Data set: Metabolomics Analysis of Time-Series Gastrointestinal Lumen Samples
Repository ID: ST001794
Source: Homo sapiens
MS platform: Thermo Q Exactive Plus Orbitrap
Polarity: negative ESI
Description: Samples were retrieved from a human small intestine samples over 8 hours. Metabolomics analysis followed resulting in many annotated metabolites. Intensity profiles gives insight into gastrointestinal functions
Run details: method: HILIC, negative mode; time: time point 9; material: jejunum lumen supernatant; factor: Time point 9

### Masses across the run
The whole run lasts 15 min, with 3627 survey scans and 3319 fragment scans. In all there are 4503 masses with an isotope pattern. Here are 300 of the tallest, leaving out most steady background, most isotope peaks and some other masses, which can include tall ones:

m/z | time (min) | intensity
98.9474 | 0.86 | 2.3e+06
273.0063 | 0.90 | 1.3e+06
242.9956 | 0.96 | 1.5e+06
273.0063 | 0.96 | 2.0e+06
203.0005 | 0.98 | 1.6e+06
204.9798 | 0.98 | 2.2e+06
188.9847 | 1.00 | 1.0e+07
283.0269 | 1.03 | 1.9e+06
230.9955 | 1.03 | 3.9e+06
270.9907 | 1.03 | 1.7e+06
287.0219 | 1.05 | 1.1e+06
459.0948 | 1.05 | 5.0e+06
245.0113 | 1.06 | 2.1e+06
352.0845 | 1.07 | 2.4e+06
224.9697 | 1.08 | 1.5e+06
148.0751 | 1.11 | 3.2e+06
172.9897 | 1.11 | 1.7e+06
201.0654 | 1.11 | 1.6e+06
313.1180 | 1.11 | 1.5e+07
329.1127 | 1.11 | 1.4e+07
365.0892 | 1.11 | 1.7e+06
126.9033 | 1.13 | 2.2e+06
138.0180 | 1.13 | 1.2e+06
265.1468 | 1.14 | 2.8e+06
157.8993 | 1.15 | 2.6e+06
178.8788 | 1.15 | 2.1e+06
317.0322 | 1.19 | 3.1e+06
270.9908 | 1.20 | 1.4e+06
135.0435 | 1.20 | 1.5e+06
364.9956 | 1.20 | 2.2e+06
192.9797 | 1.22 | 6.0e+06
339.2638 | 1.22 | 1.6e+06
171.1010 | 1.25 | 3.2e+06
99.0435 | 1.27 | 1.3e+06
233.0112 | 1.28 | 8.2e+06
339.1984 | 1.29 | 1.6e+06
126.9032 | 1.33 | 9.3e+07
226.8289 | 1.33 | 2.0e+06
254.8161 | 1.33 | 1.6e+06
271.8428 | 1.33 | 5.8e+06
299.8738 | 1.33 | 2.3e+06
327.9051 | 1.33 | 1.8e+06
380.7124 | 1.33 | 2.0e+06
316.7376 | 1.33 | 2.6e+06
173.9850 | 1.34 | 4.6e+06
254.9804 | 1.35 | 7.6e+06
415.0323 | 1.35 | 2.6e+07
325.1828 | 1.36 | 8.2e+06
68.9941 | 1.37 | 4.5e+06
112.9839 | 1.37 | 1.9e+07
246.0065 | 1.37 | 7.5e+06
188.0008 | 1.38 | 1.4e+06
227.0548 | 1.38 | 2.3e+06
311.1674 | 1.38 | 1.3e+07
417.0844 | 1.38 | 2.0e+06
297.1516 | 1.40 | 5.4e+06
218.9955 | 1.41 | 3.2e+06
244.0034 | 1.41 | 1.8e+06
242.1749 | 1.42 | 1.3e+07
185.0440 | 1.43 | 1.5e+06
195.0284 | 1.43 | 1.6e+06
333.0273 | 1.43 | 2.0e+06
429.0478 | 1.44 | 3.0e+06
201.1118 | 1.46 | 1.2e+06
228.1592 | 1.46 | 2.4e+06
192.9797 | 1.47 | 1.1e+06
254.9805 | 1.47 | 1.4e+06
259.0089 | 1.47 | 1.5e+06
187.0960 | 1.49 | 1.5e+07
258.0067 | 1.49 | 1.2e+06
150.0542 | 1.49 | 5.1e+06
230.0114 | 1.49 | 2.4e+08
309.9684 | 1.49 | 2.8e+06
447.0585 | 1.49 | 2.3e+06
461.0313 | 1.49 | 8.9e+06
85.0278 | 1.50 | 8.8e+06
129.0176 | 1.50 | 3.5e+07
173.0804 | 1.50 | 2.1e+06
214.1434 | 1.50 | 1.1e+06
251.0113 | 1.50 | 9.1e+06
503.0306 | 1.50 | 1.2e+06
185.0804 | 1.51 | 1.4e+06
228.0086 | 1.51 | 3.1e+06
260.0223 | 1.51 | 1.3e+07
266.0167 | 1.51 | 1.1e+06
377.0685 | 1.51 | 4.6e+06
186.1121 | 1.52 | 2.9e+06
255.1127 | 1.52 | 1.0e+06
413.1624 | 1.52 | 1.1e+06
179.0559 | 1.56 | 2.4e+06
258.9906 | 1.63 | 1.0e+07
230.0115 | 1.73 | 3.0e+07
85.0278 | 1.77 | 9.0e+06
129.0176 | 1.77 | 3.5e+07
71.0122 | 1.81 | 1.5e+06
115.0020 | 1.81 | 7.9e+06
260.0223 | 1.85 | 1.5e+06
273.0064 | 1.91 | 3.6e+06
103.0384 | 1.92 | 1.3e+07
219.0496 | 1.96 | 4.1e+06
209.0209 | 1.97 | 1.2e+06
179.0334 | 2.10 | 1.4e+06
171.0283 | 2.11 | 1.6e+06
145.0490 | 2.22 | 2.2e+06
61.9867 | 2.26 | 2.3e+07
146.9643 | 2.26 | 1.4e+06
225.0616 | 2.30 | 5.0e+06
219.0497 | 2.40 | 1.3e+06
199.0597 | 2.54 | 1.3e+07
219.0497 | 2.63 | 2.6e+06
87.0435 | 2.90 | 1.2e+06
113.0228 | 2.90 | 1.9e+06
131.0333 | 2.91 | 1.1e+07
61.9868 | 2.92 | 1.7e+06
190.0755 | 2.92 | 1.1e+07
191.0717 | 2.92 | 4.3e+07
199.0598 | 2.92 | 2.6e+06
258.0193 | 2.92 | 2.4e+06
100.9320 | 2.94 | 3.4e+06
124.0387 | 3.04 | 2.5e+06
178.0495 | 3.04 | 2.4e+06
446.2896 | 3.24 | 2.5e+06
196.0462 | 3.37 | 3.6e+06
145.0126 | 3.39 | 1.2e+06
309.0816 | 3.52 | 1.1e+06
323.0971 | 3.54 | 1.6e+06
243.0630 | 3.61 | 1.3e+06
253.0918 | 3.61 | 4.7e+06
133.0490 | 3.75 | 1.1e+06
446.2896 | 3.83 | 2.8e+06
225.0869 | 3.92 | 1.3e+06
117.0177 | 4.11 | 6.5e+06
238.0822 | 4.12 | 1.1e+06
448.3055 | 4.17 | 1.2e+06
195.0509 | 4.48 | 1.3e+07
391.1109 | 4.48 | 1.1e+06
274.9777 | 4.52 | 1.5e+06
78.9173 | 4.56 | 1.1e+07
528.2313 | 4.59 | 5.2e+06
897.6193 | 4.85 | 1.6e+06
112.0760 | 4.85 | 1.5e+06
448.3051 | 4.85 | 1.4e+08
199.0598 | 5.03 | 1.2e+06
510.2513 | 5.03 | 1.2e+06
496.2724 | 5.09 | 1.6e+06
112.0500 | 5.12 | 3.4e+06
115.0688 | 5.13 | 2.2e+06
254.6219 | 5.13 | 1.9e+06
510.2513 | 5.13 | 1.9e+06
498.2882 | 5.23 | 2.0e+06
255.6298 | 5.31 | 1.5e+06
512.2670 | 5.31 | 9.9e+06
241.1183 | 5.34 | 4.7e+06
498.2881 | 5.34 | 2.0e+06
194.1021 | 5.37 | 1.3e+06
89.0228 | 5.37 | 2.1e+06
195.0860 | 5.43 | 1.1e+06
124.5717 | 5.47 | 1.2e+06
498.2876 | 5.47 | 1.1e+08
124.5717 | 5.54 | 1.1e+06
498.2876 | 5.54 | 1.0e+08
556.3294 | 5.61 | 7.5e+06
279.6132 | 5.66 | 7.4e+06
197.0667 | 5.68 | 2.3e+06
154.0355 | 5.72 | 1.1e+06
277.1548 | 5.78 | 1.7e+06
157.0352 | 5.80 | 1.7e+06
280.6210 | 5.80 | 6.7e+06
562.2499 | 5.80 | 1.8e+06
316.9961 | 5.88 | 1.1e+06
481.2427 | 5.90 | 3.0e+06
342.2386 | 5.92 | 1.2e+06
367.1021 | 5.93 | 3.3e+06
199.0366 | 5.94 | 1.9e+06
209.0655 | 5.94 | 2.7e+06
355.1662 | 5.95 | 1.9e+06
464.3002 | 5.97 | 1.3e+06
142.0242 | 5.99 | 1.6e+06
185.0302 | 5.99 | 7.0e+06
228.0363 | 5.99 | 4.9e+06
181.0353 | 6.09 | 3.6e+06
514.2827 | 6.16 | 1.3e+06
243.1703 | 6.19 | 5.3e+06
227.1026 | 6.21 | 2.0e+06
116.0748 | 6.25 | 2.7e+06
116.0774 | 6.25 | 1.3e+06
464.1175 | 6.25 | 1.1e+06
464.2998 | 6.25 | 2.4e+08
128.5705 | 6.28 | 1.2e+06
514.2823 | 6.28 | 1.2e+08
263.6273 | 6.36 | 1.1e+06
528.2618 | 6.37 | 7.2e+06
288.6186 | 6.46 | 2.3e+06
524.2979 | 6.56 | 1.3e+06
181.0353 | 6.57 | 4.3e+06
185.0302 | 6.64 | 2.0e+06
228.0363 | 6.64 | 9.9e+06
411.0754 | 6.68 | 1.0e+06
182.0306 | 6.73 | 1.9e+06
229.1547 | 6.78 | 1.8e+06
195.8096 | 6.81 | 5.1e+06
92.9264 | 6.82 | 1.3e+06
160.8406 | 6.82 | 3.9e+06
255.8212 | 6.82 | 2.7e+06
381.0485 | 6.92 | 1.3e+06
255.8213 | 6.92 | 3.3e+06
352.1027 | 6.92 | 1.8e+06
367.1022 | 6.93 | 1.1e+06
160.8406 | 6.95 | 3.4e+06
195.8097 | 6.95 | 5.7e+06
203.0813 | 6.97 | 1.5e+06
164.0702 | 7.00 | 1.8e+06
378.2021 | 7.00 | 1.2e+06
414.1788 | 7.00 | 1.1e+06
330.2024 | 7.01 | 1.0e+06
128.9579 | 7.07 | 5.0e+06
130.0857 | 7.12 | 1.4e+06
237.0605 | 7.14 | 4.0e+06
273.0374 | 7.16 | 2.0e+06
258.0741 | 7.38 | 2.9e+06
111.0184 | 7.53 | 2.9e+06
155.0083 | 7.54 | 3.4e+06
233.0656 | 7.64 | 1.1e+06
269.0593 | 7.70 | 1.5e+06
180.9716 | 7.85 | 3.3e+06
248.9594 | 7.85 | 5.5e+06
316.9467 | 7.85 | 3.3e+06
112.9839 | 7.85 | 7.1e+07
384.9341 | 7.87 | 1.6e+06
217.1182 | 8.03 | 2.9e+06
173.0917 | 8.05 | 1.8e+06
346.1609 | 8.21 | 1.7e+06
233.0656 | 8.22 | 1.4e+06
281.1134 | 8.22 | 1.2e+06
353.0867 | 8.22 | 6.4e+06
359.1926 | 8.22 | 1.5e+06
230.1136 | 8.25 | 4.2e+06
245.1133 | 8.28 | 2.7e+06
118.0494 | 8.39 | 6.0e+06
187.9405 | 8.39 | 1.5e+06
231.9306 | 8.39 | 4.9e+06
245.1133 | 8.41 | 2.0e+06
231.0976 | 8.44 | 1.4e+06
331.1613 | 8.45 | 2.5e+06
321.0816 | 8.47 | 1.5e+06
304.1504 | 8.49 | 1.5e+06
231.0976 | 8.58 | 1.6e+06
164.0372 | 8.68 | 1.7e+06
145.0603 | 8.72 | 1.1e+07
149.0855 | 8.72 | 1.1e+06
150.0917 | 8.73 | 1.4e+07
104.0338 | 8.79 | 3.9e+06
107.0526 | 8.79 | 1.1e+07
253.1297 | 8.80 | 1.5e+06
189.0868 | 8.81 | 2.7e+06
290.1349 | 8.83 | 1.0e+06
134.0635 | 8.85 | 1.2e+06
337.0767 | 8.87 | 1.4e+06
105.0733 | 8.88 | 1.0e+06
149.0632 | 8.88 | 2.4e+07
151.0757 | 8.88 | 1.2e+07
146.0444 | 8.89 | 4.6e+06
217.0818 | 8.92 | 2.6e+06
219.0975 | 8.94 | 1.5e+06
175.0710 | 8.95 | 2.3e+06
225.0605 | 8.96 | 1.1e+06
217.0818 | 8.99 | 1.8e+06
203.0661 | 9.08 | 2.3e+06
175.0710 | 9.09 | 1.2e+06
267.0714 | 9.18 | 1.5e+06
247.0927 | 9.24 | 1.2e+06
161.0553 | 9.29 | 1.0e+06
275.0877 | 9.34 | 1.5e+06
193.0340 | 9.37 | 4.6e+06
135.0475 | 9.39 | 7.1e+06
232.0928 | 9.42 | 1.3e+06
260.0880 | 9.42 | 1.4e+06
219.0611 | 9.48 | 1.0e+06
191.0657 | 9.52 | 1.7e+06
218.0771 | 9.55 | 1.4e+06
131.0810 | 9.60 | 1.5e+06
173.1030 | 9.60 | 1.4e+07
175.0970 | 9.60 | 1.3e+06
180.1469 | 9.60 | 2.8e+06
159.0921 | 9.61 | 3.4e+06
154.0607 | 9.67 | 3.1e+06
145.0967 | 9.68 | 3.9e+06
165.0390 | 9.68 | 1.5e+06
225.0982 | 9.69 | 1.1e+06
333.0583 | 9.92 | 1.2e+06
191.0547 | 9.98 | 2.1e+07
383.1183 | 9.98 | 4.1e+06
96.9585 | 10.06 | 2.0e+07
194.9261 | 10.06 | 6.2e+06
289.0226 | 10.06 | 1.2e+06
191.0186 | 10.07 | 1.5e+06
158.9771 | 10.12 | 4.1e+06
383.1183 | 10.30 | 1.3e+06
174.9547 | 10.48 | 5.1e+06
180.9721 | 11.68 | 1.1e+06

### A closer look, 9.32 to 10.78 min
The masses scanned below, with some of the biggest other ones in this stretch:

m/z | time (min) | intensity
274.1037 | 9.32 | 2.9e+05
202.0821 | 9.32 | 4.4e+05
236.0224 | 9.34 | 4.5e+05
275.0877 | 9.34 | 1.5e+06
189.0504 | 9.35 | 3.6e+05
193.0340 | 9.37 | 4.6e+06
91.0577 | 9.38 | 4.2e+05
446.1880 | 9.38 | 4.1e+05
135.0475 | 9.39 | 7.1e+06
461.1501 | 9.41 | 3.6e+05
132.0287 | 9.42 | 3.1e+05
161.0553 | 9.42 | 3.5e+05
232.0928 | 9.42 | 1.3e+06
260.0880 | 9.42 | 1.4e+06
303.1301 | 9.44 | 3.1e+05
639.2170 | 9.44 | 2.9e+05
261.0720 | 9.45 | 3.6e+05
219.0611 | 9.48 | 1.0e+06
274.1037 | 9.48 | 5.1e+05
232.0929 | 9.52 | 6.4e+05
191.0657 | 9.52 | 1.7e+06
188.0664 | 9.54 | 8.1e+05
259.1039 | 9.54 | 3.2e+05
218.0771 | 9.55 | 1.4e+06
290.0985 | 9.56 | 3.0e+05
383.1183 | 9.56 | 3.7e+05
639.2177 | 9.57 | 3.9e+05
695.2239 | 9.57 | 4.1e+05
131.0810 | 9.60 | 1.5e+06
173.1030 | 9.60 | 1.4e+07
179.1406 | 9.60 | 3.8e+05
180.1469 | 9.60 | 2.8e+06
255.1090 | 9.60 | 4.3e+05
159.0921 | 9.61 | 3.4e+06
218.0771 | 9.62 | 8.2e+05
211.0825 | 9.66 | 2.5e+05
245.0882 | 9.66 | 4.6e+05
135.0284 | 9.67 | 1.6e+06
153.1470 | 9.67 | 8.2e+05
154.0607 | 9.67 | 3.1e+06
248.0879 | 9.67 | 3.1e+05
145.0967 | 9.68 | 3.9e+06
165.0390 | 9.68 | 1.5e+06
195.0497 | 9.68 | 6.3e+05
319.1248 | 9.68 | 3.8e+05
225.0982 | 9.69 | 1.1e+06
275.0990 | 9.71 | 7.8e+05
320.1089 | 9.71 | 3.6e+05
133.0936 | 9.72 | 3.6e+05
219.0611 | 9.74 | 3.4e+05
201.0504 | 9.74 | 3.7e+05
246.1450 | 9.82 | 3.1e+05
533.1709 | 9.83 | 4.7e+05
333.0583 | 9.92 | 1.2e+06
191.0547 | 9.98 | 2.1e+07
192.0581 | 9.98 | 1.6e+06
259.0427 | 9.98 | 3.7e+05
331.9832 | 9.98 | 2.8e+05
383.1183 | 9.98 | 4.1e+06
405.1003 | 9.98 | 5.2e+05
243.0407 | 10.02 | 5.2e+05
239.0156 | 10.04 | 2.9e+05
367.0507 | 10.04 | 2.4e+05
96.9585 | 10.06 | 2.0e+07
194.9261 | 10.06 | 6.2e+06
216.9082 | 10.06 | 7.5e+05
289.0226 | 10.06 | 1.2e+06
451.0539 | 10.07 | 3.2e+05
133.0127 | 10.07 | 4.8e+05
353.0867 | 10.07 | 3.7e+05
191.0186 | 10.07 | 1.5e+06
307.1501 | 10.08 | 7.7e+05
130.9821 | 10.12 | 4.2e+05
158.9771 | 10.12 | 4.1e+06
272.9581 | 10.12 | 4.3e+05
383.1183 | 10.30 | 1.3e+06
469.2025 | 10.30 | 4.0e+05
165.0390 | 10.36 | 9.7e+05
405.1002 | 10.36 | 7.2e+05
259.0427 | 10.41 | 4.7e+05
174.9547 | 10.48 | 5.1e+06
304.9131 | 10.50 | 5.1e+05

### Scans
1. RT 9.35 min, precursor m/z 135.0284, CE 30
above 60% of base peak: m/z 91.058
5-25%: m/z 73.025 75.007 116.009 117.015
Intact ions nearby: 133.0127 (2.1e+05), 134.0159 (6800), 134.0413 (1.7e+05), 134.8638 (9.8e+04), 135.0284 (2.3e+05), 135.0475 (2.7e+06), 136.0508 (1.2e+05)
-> Tentative composition C4H7O5-. This scan alone may not settle the call. Much of the strong signal is not assigned to this ion. The spectrum may be mixed.

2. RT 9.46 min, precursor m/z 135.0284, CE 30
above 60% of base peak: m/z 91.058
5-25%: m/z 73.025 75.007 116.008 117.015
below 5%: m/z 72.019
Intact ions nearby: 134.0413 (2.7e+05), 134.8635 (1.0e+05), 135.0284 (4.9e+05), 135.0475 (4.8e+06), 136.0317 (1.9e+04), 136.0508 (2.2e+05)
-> Tentative composition C4H7O5-. This scan alone may not settle the call. Much of the strong signal is not assigned to this ion. The spectrum may be mixed.

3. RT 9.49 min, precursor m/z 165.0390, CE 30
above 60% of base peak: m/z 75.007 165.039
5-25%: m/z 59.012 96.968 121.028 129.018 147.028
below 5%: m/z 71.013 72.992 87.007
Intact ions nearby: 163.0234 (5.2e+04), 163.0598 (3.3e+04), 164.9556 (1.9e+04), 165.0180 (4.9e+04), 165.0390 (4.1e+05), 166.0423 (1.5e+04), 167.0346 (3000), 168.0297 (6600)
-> Likely Xylonic acid, O=C(O)C(O)C(O)C(O)CO (C5H10O6, [M-H]-). Confidence 0.78. Likely class: Organooxygen compounds.
Ranked candidates for C5H10O6 [M-H]-:
- 0.78 Xylonic acid, O=C(O)C(O)C(O)C(O)CO
- 0.22 something else
Fragment ions:
- 165.039: precursor
- 147.028: C5H7O5- (H2O lost)
- 129.018: C5H5O4- (2 H2O lost)
- 87.007: C3H3O3- (C2H6O3 lost)
- 75.007: C2H3O3- (C3H6O3 lost)
- 59.012: C2H3O2- acetate or sugar cross-ring ion

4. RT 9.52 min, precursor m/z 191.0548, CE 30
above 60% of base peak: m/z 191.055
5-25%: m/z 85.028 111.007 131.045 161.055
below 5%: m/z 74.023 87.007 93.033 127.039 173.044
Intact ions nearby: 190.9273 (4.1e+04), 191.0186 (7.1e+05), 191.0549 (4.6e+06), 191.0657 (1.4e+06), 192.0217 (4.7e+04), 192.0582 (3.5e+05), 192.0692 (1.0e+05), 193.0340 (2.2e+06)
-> Ion formula C7H11O6-; adduct and structure open. Confidence 1.00. Likely class: Organooxygen compounds. Possibly formed in the source.
Fragment ions:
- 191.055: precursor
- 173.044: C7H9O5- (H2O lost)
- 127.039: C6H7O3- (CH2O2 + H2O lost)
- 111.007: C5H3O3-
- 93.033: C6H5O-
- 87.007: C3H3O3-
- 85.028: C4H5O2-

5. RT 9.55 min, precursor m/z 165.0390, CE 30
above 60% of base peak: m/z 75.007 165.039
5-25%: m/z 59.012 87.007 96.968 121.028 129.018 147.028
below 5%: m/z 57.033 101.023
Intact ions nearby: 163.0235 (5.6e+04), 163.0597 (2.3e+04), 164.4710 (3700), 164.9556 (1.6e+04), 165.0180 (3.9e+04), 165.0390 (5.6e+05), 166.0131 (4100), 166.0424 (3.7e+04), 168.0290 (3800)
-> Likely Xylonic acid, O=C(O)C(O)C(O)C(O)CO (C5H10O6, [M-H]-). Confidence 0.79. Likely class: Organooxygen compounds.
Ranked candidates for C5H10O6 [M-H]-:
- 0.79 Xylonic acid, O=C(O)C(O)C(O)C(O)CO
- 0.21 something else
Fragment ions:
- 165.039: precursor
- 147.028: C5H7O5- (H2O lost)
- 129.018: C5H5O4- (2 H2O lost)
- 87.007: C3H3O3- (C2H6O3 lost)
- 75.007: C2H3O3- (C3H6O3 lost)
- 57.033: C3H5O-

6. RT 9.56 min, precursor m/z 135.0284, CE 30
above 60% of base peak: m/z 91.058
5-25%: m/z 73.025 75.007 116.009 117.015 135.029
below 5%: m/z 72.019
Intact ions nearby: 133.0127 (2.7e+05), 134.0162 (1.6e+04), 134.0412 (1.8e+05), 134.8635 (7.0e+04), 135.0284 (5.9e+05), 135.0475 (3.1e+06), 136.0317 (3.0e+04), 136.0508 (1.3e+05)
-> Low-mass fragments fit 75.007 C2H3O3-. The spectrum may be mixed.

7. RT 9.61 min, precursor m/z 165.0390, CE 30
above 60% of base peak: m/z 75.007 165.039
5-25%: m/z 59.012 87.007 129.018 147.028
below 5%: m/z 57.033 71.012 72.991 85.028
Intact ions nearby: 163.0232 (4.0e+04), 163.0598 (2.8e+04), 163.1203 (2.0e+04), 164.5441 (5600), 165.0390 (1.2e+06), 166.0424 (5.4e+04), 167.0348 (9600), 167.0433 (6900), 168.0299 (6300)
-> Likely Xylonic acid, O=C(O)C(O)C(O)C(O)CO (C5H10O6, [M-H]-). Confidence 0.79. Likely class: Organooxygen compounds.
Ranked candidates for C5H10O6 [M-H]-:
- 0.79 Xylonic acid, O=C(O)C(O)C(O)C(O)CO
- 0.21 something else
Fragment ions:
- 165.039: precursor
- 147.028: C5H7O5- (H2O lost)
- 129.018: C5H5O4- (2 H2O lost)
- 87.007: C3H3O3- (C2H6O3 lost)
- 85.028: C4H5O2- (CH4O4 lost)
- 75.007: C2H3O3- (C3H6O3 lost)
- 72.991: C2HO3- (C3H8O3 lost)
- 59.012: C2H3O2- acetate or sugar cross-ring ion
- 57.033: C3H5O-

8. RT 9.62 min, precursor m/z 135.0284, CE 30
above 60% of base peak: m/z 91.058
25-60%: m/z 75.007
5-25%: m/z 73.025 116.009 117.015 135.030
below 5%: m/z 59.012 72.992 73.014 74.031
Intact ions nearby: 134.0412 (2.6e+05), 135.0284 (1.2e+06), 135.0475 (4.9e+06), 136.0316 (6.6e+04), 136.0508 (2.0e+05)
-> Low-mass fragments fit 75.007 C2H3O3-. The spectrum may be mixed.

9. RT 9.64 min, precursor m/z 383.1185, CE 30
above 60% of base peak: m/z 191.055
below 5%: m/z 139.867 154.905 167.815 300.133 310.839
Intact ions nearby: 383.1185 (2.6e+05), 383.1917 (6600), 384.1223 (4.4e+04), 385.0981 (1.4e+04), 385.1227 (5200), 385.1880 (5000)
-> Tentative composition C14H23O12-. This scan alone may not settle the call. Confidence 0.85.
Fragment ions:
- 191.055: C7H11O6-

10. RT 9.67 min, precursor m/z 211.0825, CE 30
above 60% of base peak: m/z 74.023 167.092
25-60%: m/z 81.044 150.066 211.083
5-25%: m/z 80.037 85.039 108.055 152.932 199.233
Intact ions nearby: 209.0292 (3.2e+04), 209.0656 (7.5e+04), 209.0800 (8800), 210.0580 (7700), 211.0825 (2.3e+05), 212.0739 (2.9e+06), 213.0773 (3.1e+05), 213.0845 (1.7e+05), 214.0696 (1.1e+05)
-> [M-H]- of C8H12N4O3; a weak lead is Histidylglycine, NC(Cc1c[nH]cn1)C(=O)NCC(=O)O or something close to it. Confidence 0.68. Likely class: Carboxylic acids and derivatives.
Fragment ions:
- 211.083: precursor
- 167.092: C7H11N4O- (CO2 lost)
- 150.066: C7H8N3O- (CH3NO2 lost)
- 108.055: C5H6N3-
- 85.039: C3H5N2O-
- 81.044: C4H5N2-
- 74.023: C2H4NO2-

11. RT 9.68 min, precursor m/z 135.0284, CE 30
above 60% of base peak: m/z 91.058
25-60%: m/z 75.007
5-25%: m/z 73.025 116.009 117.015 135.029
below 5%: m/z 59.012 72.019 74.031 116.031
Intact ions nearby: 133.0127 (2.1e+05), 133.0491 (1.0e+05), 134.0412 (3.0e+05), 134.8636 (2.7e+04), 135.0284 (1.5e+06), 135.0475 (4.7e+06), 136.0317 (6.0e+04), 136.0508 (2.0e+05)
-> Tentative composition C4H7O5-. This scan alone may not settle the call. Much of the strong signal is not assigned to this ion. The spectrum may be mixed.

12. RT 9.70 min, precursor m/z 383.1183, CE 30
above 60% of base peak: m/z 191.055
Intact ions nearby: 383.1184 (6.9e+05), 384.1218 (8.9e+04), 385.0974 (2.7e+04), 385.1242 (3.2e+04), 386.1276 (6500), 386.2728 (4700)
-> Tentative composition C14H23O12-. Confidence 0.78.
Fragment ions:
- 191.055: C7H11O6-

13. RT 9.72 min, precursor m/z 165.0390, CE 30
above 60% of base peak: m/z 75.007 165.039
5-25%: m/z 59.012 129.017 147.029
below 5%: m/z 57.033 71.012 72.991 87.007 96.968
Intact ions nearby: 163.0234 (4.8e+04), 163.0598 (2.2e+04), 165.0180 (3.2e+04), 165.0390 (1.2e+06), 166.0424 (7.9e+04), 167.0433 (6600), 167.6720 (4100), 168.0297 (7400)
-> Likely Xylonic acid, O=C(O)C(O)C(O)C(O)CO (C5H10O6, [M-H]-). Confidence 0.79. Likely class: Organooxygen compounds.
Ranked candidates for C5H10O6 [M-H]-:
- 0.79 Xylonic acid, O=C(O)C(O)C(O)C(O)CO
- 0.21 something else
Fragment ions:
- 165.039: precursor
- 147.029: C5H7O5- (H2O lost)
- 129.017: C5H5O4- (2 H2O lost)
- 87.007: C3H3O3- (C2H6O3 lost)
- 75.007: C2H3O3- (C3H6O3 lost)
- 72.991: C2HO3- (C3H8O3 lost)
- 59.012: C2H3O2- acetate or sugar cross-ring ion
- 57.033: C3H5O-

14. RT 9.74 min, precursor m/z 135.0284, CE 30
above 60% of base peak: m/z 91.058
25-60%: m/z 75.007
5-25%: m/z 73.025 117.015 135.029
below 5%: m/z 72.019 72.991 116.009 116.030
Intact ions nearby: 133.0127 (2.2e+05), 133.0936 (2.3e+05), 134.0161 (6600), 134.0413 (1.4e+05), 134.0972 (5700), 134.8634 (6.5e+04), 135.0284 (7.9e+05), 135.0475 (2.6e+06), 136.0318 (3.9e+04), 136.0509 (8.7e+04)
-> Tentative composition C4H7O5-. This scan alone may not settle the call. The spectrum may be mixed.

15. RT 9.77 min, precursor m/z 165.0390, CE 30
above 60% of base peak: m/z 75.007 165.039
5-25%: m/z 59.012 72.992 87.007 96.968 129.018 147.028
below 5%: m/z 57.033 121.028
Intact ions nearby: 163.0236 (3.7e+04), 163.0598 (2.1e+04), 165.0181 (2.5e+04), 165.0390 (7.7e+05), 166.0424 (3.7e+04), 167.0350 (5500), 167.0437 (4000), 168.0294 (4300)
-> Likely Xylonic acid, O=C(O)C(O)C(O)C(O)CO (C5H10O6, [M-H]-). Confidence 0.79. Likely class: Organooxygen compounds.
Ranked candidates for C5H10O6 [M-H]-:
- 0.79 Xylonic acid, O=C(O)C(O)C(O)C(O)CO
- 0.21 something else
Fragment ions:
- 165.039: precursor
- 147.028: C5H7O5- (H2O lost)
- 129.018: C5H5O4- (2 H2O lost)
- 87.007: C3H3O3- (C2H6O3 lost)
- 75.007: C2H3O3- (C3H6O3 lost)
- 72.992: C2HO3- (C3H8O3 lost)

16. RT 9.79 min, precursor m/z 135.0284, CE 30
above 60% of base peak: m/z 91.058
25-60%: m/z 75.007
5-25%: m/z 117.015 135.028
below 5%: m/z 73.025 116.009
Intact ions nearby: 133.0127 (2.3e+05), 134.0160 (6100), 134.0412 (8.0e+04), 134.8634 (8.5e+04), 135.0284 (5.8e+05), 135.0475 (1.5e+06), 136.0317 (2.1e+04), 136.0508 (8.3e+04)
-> Tentative composition C4H7O5-. This scan alone may not settle the call. The spectrum may be mixed.

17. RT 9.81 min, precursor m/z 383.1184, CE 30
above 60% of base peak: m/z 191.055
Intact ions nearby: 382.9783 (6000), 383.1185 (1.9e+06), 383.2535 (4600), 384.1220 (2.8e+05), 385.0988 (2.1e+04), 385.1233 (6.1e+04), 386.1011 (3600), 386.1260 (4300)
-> Tentative composition C14H23O12-. This scan alone may not settle the call. Confidence 0.85.
Fragment ions:
- 191.055: C7H11O6-

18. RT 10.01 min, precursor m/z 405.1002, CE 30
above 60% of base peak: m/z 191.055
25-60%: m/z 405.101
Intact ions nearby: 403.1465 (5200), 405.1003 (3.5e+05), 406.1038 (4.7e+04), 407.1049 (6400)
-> This mass peaks at the same time as that of scan 4, and the two masses fit one molecule, C7H12O6, as [M-H]- there and [2M+Na-2H]- here. That would make the ion C14H22NaO12-.
Fragment ions:
- 405.101: precursor
- 191.055: C7H11O6-

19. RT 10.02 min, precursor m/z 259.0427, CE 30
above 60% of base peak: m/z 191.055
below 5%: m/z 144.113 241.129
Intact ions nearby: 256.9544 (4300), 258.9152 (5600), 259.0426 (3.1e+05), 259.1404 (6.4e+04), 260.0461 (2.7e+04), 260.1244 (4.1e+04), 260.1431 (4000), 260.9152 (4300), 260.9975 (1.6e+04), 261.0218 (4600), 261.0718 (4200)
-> This mass peaks at the same time as that of scan 4, and together they fit one molecule, C7H12O6, as [M-H]- there and [M-H+HCOONa]- here. Likely Quinic acid, O=C(O)C1(O)CC(O)C(O)C(O)C1 (C7H12O6, [M-H+HCOONa]-). Confidence 0.72. Likely class: Organooxygen compounds. Another ion of the same compound would help confirm this.
Fragment ions:
- 191.055: C7H11O6- quinate

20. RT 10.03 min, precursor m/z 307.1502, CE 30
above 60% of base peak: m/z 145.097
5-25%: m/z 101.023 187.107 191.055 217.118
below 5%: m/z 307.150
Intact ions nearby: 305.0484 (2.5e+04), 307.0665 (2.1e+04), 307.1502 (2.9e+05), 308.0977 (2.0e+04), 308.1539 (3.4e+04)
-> Likely fructosyl-lysine, NC(CCCCNCC(=O)C(O)C(O)C(O)CO)C(=O)O (C12H24N2O7, [M-H]-). Confidence 0.85. Likely class: Carboxylic acids and derivatives.
Ranked candidates for C12H24N2O7 [M-H]-:
- 0.85 fructosyl-lysine, NC(CCCCNCC(=O)C(O)C(O)C(O)CO)C(=O)O
- 0.15 something else
Fragment ions:
- 307.150: precursor
- 217.118: C9H17N2O4- (piece *C(O)C(=O)CNCCCCC(N)C(=O)O)
- 191.055: C7H11O6-
- 187.107: C8H15N2O3- (piece *C(=O)CNCCCCC(N)C(=O)O)
- 145.097: C6H13N2O2- (piece *NCCCCC(N)C(=O)O)
- 101.023: C4H5O3-

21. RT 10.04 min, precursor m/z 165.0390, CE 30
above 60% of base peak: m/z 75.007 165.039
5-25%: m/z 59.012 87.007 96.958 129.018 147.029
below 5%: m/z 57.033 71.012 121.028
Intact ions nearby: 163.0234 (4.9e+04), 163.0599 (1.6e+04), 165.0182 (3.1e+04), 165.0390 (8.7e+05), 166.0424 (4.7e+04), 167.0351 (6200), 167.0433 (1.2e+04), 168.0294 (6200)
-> Likely Xylonic acid, O=C(O)C(O)C(O)C(O)CO (C5H10O6, [M-H]-). Confidence 0.78. Likely class: Organooxygen compounds.
Ranked candidates for C5H10O6 [M-H]-:
- 0.78 Xylonic acid, O=C(O)C(O)C(O)C(O)CO
- 0.22 something else
Fragment ions:
- 165.039: precursor
- 147.029: C5H7O5- (H2O lost)
- 129.018: C5H5O4- (2 H2O lost)
- 87.007: C3H3O3- (C2H6O3 lost)
- 75.007: C2H3O3- (C3H6O3 lost)
- 59.012: C2H3O2- acetate or sugar cross-ring ion
- 57.033: C3H5O-

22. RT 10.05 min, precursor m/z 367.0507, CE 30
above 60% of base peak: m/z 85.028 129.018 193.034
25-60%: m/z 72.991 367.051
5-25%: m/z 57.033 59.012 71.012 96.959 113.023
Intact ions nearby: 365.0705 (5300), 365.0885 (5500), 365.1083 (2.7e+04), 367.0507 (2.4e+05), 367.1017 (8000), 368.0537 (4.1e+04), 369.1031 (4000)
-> Candidate ion formulas, none certain: C12H15O13-, score 0.88; C13H19O8S2-, score 0.10. Top candidate: [M-H]- of C12H16O13. If C12H15O13-: assigned product ions: 193.034 C6H9O7-, 129.018 C5H5O4-, 113.023 C5H5O3-, 85.028 C4H5O2-, 72.991 C2HO3-, 71.012 C3H3O2-, 59.012 C2H3O2-, 57.033 C3H5O-.

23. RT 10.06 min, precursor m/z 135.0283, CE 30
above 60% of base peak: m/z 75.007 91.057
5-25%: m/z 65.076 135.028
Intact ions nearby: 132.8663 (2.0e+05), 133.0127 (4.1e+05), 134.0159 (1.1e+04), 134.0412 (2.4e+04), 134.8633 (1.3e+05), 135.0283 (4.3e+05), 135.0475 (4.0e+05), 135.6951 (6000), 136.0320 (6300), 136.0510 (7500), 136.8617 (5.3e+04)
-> Tentative composition C4H7O5-. This scan alone may not settle the call. Confidence 0.84. The spectrum may be mixed.
Fragment ions:
- 135.028: precursor
- 75.007: C2H3O3- (C2H4O2 lost)

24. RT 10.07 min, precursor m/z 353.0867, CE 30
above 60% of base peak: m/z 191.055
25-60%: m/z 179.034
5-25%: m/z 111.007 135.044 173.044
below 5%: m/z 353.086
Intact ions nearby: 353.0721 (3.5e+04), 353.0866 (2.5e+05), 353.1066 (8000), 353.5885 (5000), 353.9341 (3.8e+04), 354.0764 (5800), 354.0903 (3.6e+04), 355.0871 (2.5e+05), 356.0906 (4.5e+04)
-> [M-H]- of C16H18O9; best candidate, uncertain: Chlorogenic Acid, O=C(C=Cc1ccc(O)c(O)c1)OC1CC(O)(C(=O)O)CC(O)C1O. Confidence 0.53. Likely class: Cinnamic acids and derivatives.
Ranked candidates for C16H18O9 [M-H]-:
- 0.53 Chlorogenic Acid, O=C(C=Cc1ccc(O)c(O)c1)OC1CC(O)(C(=O)O)CC(O)C1O
- 0.05 1-Caffeoylquinic acid, O=C(C=Cc1ccc(O)c(O)c1)OC1(C(=O)O)CC(O)C(O)C(O)C1
- 0.05 Cryptochlorogenic acid, O=C(C=Cc1ccc(O)c(O)c1)OC1C(O)CC(O)(C(=O)O)CC1O
- 0.37 something else
Fragment ions:
- 353.086: precursor
- 191.055: C7H11O6-
- 179.034: C9H7O4-
- 173.044: C7H9O5-
- 135.044: C8H7O2-
- 111.007: C5H3O3-

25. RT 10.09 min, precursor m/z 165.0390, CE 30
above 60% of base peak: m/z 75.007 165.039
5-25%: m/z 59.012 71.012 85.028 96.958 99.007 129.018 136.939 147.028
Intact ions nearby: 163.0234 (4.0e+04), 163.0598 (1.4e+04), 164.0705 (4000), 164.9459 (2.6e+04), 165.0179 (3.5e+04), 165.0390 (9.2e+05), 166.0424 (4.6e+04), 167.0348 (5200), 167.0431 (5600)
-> Likely Xylonic acid, O=C(O)C(O)C(O)C(O)CO (C5H10O6, [M-H]-). Confidence 0.78. Likely class: Organooxygen compounds.
Ranked candidates for C5H10O6 [M-H]-:
- 0.78 Xylonic acid, O=C(O)C(O)C(O)C(O)CO
- 0.22 something else
Fragment ions:
- 165.039: precursor
- 147.028: C5H7O5- (H2O lost)
- 129.018: C5H5O4- (2 H2O lost)
- 99.007: C4H3O3-
- 85.028: C4H5O2- (CH4O4 lost)
- 75.007: C2H3O3- (C3H6O3 lost)
- 71.012: C3H3O2- (C2H6O4 lost)
- 59.012: C2H3O2- acetate or sugar cross-ring ion

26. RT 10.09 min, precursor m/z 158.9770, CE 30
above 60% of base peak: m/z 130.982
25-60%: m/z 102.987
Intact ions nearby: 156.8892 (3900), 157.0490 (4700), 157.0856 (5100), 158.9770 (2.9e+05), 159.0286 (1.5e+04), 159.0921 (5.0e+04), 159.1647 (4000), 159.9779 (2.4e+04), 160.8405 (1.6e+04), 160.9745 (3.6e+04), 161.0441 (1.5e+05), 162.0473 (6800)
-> Probably not a sample metabolite as such: magnesium adduct ion, MgC3H3O6-. Confidence 0.86.

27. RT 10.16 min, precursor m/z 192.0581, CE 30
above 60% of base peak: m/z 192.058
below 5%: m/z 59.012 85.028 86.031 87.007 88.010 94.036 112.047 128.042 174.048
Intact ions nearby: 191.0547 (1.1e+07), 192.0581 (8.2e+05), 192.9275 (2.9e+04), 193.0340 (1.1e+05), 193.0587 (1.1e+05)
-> Tentative composition C7H11O6-. What was isolated is the M+1 isotope of that ion.

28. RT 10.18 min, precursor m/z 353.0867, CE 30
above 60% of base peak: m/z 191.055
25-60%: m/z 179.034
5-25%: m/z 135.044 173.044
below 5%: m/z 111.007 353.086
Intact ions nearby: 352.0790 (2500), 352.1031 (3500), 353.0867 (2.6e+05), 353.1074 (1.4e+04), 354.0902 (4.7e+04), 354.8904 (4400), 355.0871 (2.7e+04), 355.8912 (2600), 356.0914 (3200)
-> [M-H]- of C16H18O9; best candidate, uncertain: Chlorogenic Acid, O=C(C=Cc1ccc(O)c(O)c1)OC1CC(O)(C(=O)O)CC(O)C1O. Confidence 0.54. Likely class: Cinnamic acids and derivatives.
Ranked candidates for C16H18O9 [M-H]-:
- 0.54 Chlorogenic Acid, O=C(C=Cc1ccc(O)c(O)c1)OC1CC(O)(C(=O)O)CC(O)C1O
- 0.05 1-Caffeoylquinic acid, O=C(C=Cc1ccc(O)c(O)c1)OC1(C(=O)O)CC(O)C(O)C(O)C1
- 0.05 Cryptochlorogenic acid, O=C(C=Cc1ccc(O)c(O)c1)OC1C(O)CC(O)(C(=O)O)CC1O
- 0.36 something else
Fragment ions:
- 353.086: precursor
- 191.055: C7H11O6-
- 179.034: C9H7O4-
- 173.044: C7H9O5-
- 135.044: C8H7O2-

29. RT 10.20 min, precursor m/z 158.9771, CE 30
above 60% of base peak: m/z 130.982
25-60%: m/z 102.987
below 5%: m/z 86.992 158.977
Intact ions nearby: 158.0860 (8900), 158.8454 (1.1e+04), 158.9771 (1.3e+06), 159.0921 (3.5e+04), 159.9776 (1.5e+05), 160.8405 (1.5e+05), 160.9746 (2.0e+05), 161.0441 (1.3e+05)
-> Probably not a sample metabolite as such: magnesium adduct ion, MgC3H3O6-. Confidence 0.86.

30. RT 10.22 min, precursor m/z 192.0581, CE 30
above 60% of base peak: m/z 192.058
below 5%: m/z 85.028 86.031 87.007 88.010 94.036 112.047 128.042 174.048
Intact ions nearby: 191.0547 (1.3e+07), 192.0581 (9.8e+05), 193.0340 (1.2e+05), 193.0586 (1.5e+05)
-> Tentative composition C7H11O6-. What was isolated is the M+1 isotope of that ion.

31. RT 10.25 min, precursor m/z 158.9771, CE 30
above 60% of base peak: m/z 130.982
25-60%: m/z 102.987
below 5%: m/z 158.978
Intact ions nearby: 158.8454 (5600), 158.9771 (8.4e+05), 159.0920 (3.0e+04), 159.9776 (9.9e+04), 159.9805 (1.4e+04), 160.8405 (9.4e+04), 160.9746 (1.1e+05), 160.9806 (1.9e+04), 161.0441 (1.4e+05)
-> Probably not a sample metabolite as such: magnesium adduct ion, MgC3H3O6-. Confidence 0.86.

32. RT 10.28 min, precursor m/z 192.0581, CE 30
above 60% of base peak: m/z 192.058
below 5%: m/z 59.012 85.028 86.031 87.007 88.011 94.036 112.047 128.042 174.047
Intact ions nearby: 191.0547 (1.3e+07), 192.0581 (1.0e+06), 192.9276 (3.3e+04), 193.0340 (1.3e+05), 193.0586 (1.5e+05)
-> Tentative composition C7H11O6-. What was isolated is the M+1 isotope of that ion.

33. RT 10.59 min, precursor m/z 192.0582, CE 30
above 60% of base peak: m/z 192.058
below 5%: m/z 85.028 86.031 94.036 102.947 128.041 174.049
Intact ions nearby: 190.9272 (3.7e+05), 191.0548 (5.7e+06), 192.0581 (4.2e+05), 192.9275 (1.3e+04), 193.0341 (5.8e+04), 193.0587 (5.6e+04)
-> Tentative composition C7H11O6-. What was isolated is the M+1 isotope of that ion.

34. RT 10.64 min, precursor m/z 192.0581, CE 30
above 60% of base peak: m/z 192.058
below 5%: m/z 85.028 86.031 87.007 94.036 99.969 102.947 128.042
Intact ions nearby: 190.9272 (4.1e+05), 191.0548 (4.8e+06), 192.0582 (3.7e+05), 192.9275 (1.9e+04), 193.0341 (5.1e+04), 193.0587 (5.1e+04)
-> Tentative composition C7H11O6-. What was isolated is the M+1 isotope of that ion.

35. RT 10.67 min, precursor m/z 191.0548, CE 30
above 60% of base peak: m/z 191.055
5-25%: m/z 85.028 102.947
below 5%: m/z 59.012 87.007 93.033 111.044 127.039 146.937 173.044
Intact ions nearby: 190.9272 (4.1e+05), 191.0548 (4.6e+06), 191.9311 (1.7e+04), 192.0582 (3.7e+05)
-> This mass peaks at the same time as that of scan 19, and the two masses fit one molecule, C7H12O6, as [M-H+HCOONa]- there and [M-H]- here. Likely Quinic acid, O=C(O)C1(O)CC(O)C(O)C(O)C1 (C7H12O6, [M-H]-). Confidence 0.88. Likely class: Organooxygen compounds.
Ranked candidates for C7H12O6 [M-H]-:
- 0.88 Quinic acid, O=C(O)C1(O)CC(O)C(O)C(O)C1
- 0.12 something else
Fragment ions:
- 191.055: precursor
- 173.044: C7H9O5- (H2O lost)
- 127.039: C6H7O3- (CH2O2 + H2O lost)
- 111.044: C6H7O2- (CH4O4 lost)
- 93.033: C6H5O-
- 87.007: C3H3O3-
- 85.028: C4H5O2-
- 59.012: C2H3O2- acetate or sugar cross-ring ion

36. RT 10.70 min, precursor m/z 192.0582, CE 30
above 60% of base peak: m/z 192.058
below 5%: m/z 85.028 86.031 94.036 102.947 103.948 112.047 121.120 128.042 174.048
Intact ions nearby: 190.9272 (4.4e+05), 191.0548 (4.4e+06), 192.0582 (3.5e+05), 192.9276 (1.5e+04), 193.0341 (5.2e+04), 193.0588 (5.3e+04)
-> Tentative composition C7H11O6-. What was isolated is the M+1 isotope of that ion.

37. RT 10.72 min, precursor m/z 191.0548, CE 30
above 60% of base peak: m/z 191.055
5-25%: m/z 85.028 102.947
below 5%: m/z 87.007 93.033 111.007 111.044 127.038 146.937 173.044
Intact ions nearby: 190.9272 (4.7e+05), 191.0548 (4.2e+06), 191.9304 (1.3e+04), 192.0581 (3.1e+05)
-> This mass peaks at the same time as that of scan 19, and the two masses fit one molecule, C7H12O6, as [M-H+HCOONa]- there and [M-H]- here. Likely Quinic acid, O=C(O)C1(O)CC(O)C(O)C(O)C1 (C7H12O6, [M-H]-). Confidence 0.88. Likely class: Organooxygen compounds.
Ranked candidates for C7H12O6 [M-H]-:
- 0.88 Quinic acid, O=C(O)C1(O)CC(O)C(O)C(O)C1
- 0.12 something else
Fragment ions:
- 191.055: precursor
- 173.044: C7H9O5- (H2O lost)
- 127.038: C6H7O3- (CH2O2 + H2O lost)
- 111.044: C6H7O2- (CH4O4 lost)
- 111.007: C5H3O3-
- 93.033: C6H5O-
- 87.007: C3H3O3-
- 85.028: C4H5O2-

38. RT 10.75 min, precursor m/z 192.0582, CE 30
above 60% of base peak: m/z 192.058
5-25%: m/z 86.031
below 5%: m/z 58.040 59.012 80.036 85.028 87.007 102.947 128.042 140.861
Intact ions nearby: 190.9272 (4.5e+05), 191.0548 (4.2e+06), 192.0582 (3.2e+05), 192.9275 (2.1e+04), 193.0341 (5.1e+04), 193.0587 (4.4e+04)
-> Ion formula C7H11O6-; adduct and structure open. What was isolated is the M+1 isotope of that ion.

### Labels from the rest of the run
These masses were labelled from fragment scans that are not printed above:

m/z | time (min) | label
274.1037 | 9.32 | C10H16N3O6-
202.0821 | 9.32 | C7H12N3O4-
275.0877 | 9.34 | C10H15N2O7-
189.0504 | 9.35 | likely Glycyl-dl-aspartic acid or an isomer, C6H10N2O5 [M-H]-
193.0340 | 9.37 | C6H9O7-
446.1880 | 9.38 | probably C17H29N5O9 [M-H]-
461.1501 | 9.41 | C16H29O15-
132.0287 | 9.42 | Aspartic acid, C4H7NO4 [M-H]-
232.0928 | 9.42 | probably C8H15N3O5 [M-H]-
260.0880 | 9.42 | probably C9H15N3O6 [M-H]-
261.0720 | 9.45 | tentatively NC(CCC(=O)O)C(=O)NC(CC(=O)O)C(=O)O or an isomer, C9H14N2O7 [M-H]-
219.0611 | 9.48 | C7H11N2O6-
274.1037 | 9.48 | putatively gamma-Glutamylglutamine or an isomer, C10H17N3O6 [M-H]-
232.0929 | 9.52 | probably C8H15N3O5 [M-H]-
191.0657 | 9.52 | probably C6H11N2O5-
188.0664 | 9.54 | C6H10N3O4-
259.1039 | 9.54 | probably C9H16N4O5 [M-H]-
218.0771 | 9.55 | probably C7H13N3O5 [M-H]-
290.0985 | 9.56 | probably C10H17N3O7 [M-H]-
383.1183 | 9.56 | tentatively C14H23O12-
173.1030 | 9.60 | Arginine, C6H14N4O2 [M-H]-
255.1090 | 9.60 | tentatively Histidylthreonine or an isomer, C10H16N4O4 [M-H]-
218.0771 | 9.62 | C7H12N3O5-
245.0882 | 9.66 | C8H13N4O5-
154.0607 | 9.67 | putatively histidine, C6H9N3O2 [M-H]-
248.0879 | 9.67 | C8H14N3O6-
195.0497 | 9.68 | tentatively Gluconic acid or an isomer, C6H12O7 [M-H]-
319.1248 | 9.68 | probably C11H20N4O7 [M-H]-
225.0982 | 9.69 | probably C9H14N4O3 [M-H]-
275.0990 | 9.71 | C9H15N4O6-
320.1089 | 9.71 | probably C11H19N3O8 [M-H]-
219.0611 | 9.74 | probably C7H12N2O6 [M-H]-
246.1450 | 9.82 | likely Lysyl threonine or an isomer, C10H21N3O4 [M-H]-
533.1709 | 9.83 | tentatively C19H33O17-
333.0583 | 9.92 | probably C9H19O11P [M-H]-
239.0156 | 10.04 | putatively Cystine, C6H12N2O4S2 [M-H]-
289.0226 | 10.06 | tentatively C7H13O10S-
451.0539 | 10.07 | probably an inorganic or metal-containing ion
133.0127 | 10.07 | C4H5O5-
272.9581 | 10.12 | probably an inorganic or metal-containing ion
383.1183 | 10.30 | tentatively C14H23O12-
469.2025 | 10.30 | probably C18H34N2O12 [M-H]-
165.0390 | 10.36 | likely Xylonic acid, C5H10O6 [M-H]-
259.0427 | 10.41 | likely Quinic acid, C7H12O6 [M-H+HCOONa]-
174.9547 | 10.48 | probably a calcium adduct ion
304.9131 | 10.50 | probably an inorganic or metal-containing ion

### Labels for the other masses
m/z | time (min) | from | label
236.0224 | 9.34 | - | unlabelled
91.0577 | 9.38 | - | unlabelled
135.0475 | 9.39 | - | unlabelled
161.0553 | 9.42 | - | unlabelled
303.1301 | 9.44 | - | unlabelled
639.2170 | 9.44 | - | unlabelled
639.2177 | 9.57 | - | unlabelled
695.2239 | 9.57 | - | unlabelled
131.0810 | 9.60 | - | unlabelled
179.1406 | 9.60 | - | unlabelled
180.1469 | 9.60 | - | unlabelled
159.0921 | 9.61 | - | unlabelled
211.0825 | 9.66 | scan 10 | tentatively Histidylglycine or an isomer, C8H12N4O3 [M-H]-
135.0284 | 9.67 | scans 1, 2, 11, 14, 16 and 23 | tentatively C4H7O5- (the spectrum may be mixed)
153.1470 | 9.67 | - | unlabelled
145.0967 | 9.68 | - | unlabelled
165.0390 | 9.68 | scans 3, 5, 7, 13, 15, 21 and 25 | likely Xylonic acid, C5H10O6 [M-H]-
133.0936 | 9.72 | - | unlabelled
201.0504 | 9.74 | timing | probably [M-H-H2O]- of the molecule that gives 219.0611 (C7H12N2O6)
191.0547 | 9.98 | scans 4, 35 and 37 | likely Quinic acid, C7H12O6 [M-H]-
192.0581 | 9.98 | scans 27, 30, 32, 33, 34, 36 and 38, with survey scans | probably an isotope peak of 191.0547
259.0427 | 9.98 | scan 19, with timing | probably [M-H+HCOONa]- of the molecule that gives 191.0547 (likely Quinic acid)
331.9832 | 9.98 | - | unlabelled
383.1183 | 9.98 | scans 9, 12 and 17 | tentatively C14H23O12-
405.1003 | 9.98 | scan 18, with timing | probably [2M+Na-2H]- of the molecule that gives 191.0547 (likely Quinic acid)
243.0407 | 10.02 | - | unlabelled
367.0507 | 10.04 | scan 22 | unlabelled
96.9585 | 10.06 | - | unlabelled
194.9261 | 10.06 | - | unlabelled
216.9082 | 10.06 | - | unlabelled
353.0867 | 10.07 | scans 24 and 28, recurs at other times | tentatively Chlorogenic Acid, C16H18O9 [M-H]- (perhaps background, or a peak's tail)
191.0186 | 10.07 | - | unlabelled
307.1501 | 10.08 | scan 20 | likely fructosyl-lysine, C12H24N2O7 [M-H]-
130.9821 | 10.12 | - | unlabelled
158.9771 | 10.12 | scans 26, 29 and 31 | probably a magnesium adduct ion
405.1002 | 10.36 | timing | probably [2M+Na-2H]- of the molecule that gives 259.0427 (likely Quinic acid)

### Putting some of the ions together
- At 9.74 min, 2 masses probably come from one molecule, C7H12N2O6: 219.0611 [M-H]- and 201.0504 [M-H-H2O]-.
- At 9.98 min, 3 masses probably come from one molecule, likely Quinic acid (C7H12O6): 191.0547 [M-H]-, 259.0427 [M-H+HCOONa]- and 405.1003 [2M+Na-2H]-.
- At 10.41 min, 2 masses probably come from one molecule, likely Quinic acid (C7H12O6): 259.0427 [M-H+HCOONa]- and 405.1002 [2M+Na-2H]-.